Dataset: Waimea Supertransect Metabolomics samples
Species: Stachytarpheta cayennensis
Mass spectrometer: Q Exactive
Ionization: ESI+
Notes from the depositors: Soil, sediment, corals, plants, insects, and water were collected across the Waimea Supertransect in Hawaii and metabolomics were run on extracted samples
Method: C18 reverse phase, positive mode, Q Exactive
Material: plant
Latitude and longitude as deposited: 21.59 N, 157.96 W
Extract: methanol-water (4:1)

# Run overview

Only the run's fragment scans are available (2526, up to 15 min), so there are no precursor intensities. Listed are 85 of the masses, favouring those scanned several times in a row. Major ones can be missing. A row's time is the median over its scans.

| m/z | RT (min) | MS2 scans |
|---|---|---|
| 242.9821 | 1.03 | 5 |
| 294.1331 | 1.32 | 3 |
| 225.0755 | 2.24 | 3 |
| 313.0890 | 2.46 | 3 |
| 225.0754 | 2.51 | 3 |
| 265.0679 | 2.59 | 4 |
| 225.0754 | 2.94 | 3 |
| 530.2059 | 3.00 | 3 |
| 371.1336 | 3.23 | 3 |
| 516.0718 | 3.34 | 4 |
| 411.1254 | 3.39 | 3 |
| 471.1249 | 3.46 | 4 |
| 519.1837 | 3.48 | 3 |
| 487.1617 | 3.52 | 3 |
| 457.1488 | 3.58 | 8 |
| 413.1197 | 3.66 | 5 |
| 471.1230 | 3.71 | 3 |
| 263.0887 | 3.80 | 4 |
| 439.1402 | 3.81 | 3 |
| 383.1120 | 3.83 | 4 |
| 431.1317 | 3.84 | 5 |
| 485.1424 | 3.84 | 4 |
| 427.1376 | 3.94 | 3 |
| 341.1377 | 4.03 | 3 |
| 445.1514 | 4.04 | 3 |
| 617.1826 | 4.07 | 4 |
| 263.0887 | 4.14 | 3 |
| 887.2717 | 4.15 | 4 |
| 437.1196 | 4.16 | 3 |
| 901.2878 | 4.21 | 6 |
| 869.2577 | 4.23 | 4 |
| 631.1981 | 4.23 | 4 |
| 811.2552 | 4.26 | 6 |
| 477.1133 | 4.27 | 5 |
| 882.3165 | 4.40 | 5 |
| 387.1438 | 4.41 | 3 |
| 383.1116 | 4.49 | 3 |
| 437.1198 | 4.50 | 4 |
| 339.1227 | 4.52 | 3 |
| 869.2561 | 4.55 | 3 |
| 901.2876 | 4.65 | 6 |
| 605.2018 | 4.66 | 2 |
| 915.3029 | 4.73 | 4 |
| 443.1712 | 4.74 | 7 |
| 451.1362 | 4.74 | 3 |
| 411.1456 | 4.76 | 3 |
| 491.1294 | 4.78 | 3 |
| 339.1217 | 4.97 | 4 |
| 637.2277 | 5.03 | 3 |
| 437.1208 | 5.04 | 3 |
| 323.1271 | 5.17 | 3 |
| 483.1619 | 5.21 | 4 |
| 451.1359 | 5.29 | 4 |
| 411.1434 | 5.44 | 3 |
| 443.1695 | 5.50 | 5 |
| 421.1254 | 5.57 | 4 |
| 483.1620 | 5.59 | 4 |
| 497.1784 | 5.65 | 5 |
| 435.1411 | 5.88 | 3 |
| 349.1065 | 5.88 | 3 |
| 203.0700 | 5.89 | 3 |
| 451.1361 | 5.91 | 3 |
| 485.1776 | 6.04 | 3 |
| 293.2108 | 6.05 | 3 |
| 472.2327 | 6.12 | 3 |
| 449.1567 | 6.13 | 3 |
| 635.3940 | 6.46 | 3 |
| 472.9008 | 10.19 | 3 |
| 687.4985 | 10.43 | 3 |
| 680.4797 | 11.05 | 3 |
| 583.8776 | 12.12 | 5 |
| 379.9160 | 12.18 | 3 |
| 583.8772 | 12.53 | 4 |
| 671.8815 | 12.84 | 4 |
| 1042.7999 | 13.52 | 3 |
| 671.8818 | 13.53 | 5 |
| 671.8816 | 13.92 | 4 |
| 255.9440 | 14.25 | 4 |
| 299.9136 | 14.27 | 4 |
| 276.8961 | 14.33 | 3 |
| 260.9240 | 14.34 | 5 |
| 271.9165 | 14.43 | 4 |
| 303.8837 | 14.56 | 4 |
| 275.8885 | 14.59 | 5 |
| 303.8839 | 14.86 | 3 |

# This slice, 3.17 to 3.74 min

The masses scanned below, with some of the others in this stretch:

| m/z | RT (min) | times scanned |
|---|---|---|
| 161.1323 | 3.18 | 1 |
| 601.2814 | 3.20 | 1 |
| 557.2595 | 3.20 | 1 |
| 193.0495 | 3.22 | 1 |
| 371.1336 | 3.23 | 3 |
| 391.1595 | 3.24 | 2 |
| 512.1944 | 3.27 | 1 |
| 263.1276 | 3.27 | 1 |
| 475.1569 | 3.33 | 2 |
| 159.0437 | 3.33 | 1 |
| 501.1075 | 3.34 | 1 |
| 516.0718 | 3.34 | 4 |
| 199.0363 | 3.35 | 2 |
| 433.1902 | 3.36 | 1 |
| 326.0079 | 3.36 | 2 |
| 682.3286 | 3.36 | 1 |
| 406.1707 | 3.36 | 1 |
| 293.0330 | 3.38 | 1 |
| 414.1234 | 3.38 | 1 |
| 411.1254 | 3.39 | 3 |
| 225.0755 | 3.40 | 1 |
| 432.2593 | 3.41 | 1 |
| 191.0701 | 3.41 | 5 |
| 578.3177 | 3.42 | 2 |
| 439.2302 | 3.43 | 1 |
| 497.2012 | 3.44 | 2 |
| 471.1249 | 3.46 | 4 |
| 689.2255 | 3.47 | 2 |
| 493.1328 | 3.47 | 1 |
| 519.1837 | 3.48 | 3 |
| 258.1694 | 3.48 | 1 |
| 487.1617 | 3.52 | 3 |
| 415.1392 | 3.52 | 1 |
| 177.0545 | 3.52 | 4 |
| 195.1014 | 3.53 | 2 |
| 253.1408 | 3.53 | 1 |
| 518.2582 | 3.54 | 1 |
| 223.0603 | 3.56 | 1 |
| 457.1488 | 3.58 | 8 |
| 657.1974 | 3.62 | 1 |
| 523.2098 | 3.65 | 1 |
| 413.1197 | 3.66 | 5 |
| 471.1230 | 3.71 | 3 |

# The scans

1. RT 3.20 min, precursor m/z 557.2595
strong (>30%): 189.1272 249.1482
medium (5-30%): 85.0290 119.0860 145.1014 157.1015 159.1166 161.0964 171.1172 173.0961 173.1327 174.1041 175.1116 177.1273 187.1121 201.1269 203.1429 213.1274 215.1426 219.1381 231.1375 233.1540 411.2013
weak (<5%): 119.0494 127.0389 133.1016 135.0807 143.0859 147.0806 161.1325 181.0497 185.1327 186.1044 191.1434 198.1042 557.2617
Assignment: Best ion formula, uncertain: C27H41O12+.
Annotated peaks: 85.0290 C4H5O2+ | 119.0860 C9H11+ | 145.1014 C11H13+ | 157.1015 C12H13+ | 159.1166 C12H15+ | 161.0964 C11H13O+ | 161.1325 C12H17+ | 171.1172 C13H15+ | 173.0961 C12H13O+ | 173.1327 C13H17+ | 174.1041 C12H14O+• | 175.1116 C12H15O+ | 177.1273 C12H17O+ | 187.1121 C13H15O+ | 189.1272 C13H17O+ | 201.1269 C14H17O+ | 203.1429 C14H19O+ | 213.1274 C15H17O+ | 215.1426 C15H19O+ | 219.1381 C14H19O2+ | 231.1375 C15H19O2+ | 233.1540 C15H21O2+ | 249.1482 C15H21O3+ | 411.2013 C21H31O8+ | 557.2617 C27H41O12+ (precursor)

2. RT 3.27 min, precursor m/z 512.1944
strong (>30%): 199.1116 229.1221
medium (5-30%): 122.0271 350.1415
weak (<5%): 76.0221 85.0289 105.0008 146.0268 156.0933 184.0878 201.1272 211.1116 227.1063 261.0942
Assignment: Best ion formula, uncertain: C24H34NO9S+.
Annotated peaks: 122.0271 C3H8NO2S+ | 199.1116 C14H15O+ | 211.1116 C15H15O+ | 229.1221 C15H17O2+ | 350.1415 C18H24NO4S+

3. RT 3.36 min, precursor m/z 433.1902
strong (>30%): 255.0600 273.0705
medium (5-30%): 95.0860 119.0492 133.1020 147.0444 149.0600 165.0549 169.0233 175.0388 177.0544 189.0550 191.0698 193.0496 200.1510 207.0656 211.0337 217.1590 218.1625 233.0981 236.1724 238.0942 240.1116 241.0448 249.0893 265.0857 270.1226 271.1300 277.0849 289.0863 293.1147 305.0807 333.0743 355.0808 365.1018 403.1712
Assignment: Low-mass fragments fit 95.0860 C7H11+.

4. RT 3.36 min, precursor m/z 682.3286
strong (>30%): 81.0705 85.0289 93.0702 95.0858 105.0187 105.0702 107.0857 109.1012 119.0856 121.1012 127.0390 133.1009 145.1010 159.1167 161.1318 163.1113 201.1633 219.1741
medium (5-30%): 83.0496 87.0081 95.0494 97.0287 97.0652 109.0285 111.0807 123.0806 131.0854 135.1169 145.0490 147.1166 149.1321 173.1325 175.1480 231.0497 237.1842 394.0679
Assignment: Best ion formula, uncertain: C30H52NO16+.
Annotated peaks: 81.0705 C6H9+ | 83.0496 C5H7O+ | 85.0289 C4H5O2+ | 87.0081 C3H3O3+ | 93.0702 C7H9+ | 95.0494 C6H7O+ | 95.0858 C7H11+ | 97.0287 C5H5O2+ | 97.0652 C6H9O+ | 105.0187 C3H5O4+ | 105.0702 C8H9+ | 107.0857 C8H11+ | 109.0285 C6H5O2+ | 109.1012 C8H13+ | 111.0807 C7H11O+ | 119.0856 C9H11+ | 121.1012 C9H13+ | 123.0806 C8H11O+ | 127.0390 C6H7O3+ | 131.0854 C10H11+ | 133.1009 C10H13+ | 135.1169 C10H15+ | 145.0490 C6H9O4+ | 145.1010 C11H13+ | 147.1166 C11H15+ | 149.1321 C11H17+ | 159.1167 C12H15+ | 161.1318 C12H17+ | 163.1113 C11H15O+ | 173.1325 C13H17+ | 175.1480 C13H19+ | 201.1633 C15H21+ | 219.1741 C15H23O+ | 231.0497 C9H11O7+ | 237.1842 C15H25O2+

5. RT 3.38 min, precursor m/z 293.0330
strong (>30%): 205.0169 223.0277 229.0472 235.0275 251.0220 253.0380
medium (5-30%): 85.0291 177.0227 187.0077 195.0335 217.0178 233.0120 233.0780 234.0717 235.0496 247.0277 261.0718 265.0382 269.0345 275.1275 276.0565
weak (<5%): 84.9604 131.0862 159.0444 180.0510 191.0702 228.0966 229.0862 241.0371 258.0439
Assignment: Mass differences fit CO to 265.0382, C2H2O to 251.0220, C2H4O2 to 233.0120. Ranked ion formulas (unconfirmed): C10H13O8S+ 0.11.

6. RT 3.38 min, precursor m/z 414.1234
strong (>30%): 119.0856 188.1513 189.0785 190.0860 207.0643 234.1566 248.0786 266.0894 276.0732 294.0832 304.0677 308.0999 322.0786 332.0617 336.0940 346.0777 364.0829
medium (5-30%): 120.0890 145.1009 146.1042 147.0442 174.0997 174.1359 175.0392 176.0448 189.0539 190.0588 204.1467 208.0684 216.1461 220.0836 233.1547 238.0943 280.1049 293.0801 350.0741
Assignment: Low-mass fragments fit 145.1009 C11H13+, 119.0856 C9H11+.

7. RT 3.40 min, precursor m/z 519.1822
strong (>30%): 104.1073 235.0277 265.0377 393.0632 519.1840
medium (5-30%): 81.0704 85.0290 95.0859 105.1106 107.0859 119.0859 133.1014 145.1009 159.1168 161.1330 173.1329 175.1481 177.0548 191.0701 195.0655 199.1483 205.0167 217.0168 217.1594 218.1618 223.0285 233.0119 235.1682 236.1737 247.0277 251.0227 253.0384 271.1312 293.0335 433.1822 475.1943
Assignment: Best ion formula, uncertain: C24H32NaO11+. This scan alone may not settle the call. Much of the strong signal is not assigned to this ion.

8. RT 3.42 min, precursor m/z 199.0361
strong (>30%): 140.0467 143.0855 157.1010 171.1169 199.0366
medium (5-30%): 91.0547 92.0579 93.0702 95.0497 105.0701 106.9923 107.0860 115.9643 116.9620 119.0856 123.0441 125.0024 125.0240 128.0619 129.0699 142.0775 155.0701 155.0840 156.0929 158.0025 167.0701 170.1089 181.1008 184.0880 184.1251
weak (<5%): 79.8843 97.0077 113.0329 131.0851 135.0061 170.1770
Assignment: Best ion formula, uncertain: C10H8NaO3+. May be an in-source fragment.

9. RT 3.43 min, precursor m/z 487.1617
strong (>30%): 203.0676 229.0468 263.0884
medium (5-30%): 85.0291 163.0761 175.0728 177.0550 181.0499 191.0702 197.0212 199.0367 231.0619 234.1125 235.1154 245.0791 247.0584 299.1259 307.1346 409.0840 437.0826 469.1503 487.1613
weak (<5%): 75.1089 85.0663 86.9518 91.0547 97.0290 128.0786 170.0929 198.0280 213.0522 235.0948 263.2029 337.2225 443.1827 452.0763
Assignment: Ranked ion formulas (unconfirmed): C21H28N4NaO6S+ 0.11.

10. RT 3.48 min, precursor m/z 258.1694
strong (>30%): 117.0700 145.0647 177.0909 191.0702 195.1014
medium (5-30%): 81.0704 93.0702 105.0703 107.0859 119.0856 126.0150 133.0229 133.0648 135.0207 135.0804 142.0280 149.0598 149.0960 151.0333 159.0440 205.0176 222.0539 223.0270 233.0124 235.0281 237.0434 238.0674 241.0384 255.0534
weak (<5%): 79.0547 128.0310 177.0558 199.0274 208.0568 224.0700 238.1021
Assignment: C13H24NO4+; most likely C13H20O4 as [M+NH4]+. No structure assigned.
Annotated peaks: 79.0547 C6H7+ | 81.0704 C6H9+ | 93.0702 C7H9+ | 105.0703 C8H9+ | 107.0859 C8H11+ | 117.0700 C9H9+ | 119.0856 C9H11+ | 133.0648 C9H9O+ | 135.0804 C9H11O+ | 145.0647 C10H9O+ | 149.0960 C10H13O+ | 177.0909 C11H13O2+ | 195.1014 C11H15O3+

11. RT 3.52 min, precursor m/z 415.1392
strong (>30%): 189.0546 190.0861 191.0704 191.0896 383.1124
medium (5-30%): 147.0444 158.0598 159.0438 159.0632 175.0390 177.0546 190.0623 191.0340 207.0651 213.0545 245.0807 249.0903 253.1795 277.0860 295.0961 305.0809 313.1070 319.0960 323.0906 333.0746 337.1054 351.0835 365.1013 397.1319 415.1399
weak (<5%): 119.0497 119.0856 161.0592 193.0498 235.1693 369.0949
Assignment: Reads as calcium adduct ion (CaC16H27N2O8+).

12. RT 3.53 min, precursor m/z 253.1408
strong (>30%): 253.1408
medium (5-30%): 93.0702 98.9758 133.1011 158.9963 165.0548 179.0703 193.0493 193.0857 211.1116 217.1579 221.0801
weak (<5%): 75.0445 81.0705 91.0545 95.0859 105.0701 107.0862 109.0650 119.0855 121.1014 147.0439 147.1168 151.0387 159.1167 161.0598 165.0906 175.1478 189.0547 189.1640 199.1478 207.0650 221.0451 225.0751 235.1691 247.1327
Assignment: Best ion formula, uncertain: C12H22NaO4+. This scan alone may not settle the call.

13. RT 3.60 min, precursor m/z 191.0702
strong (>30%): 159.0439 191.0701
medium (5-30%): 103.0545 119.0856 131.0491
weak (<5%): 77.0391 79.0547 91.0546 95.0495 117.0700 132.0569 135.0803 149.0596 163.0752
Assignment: The ion is C11H11O3+.
Annotated peaks: 103.0545 C8H7+ (loss of C3H4O3) | 119.0856 C9H11+ (loss of C2O3) | 131.0491 C9H7O+ (loss of C2H4O2) | 159.0439 C10H7O2+ (loss of CH4O) | 191.0701 C11H11O3+ (precursor)

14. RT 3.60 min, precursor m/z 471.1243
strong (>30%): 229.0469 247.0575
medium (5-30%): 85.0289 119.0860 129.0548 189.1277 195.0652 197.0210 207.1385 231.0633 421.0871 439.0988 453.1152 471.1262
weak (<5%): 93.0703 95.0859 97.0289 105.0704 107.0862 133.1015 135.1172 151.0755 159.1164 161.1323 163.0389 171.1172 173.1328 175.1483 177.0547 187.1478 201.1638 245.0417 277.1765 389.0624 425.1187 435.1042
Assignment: Best ion formula, uncertain: C22H24NaO10+. This scan alone may not settle the call.
Annotated peaks: 85.0289 C4H5O2+ | 107.0862 C8H11+ | 119.0860 C9H11+ | 129.0548 C6H9O3+ | 133.1015 C10H13+ | 161.1323 C12H17+ | 163.0389 C9H7O3+ | 173.1328 C13H17+ | 189.1277 C13H17O+ | 195.0652 C10H11O4+ | 197.0210 C10H6NaO3+ | 207.1385 C13H19O2+ | 229.0469 C11H10NaO4+ | 231.0633 C11H12NaO4+ | 245.0417 C11H10NaO5+ | 247.0575 C11H12NaO5+ | 453.1152 C22H22NaO9+ (loss of H2O) | 471.1262 C22H24NaO10+ (precursor)

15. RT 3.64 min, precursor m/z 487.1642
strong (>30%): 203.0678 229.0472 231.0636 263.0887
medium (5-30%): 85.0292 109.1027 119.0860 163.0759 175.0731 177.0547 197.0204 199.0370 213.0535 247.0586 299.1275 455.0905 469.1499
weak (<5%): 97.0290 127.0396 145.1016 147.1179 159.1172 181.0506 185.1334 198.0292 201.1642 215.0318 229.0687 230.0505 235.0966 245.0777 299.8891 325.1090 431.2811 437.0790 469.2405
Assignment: C21H21F2N8O4+ fits the precursor's mass; [M+H]+ of C21H20F2N8O4. Structure not assigned.
Annotated peaks: 85.0292 C4H5O2+ | 177.0547 C10H9O3+ | 229.0687 C6H9N6O4+

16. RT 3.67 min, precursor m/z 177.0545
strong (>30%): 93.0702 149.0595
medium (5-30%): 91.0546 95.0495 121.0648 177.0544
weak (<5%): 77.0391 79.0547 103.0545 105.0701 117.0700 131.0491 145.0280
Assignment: The ion is C10H9O3+.
Annotated peaks: 91.0546 C7H7+ (loss of C3H2O3) | 93.0702 C7H9+ (loss of C3O3) | 95.0495 C6H7O+ (loss of C4H2O2) | 121.0648 C8H9O+ (loss of C2O2) | 149.0595 C9H9O2+ (loss of CO) | 177.0544 C10H9O3+ (precursor)

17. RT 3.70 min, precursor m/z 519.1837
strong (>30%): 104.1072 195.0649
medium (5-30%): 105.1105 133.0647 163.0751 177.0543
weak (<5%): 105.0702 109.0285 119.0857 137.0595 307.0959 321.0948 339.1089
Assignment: Best ion formula, uncertain: C26H31O11+.
Annotated peaks: 133.0647 C9H9O+ | 163.0751 C10H11O2+ | 177.0543 C10H9O3+ | 195.0649 C10H11O4+

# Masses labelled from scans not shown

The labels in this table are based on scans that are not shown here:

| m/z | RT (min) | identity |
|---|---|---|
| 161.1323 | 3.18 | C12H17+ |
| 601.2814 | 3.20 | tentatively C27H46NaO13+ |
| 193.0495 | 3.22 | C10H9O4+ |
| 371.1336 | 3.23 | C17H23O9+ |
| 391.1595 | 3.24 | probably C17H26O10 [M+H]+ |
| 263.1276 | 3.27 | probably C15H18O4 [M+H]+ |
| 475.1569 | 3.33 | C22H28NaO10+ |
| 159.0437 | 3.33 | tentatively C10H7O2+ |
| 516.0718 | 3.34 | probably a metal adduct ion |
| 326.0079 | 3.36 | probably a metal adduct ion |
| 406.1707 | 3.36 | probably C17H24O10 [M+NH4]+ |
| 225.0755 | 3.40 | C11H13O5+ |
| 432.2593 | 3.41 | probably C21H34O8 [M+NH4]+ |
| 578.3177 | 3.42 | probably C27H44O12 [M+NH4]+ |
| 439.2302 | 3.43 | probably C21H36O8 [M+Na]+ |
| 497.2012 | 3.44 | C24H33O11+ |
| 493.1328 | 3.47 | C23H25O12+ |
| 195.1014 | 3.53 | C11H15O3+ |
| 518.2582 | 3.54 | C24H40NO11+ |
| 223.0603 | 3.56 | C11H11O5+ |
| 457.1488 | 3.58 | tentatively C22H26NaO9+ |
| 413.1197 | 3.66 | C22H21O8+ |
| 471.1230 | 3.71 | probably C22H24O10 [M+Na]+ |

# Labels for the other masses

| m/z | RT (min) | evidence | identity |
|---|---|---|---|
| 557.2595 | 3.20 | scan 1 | tentatively C27H41O12+ |
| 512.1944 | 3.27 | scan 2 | tentatively C24H34NO9S+ |
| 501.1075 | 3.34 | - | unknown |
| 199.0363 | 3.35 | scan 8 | tentatively C10H8NaO3+ |
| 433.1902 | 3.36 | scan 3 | unknown |
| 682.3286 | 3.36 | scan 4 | tentatively C30H52NO16+ |
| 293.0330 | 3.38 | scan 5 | unknown |
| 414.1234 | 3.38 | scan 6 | unknown |
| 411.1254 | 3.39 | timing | probably [M+Na]+ of the molecule that gives 406.1707 (C17H24O10) |
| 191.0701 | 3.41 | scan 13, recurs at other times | C11H11O3+ (perhaps background, or a peak's tail) |
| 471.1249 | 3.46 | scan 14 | tentatively C22H24NaO10+ |
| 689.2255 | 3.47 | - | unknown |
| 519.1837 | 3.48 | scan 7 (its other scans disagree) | tentatively C24H32NaO11+ (the spectrum may be mixed) |
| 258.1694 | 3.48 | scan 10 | probably C13H20O4 [M+NH4]+ |
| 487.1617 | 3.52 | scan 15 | probably C21H20F2N8O4 [M+H]+ |
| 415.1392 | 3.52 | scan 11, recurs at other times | probably a calcium adduct ion (perhaps background, or a peak's tail) |
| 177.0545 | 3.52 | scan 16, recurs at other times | C10H9O3+ (perhaps background, or a peak's tail) |
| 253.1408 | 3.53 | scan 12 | tentatively C12H22NaO4+ |
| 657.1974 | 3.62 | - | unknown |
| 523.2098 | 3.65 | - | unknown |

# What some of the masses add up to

- At 3.36 min, 2 masses probably come from one molecule, C17H24O10: 406.1707 [M+NH4]+ and 411.1254 [M+Na]+.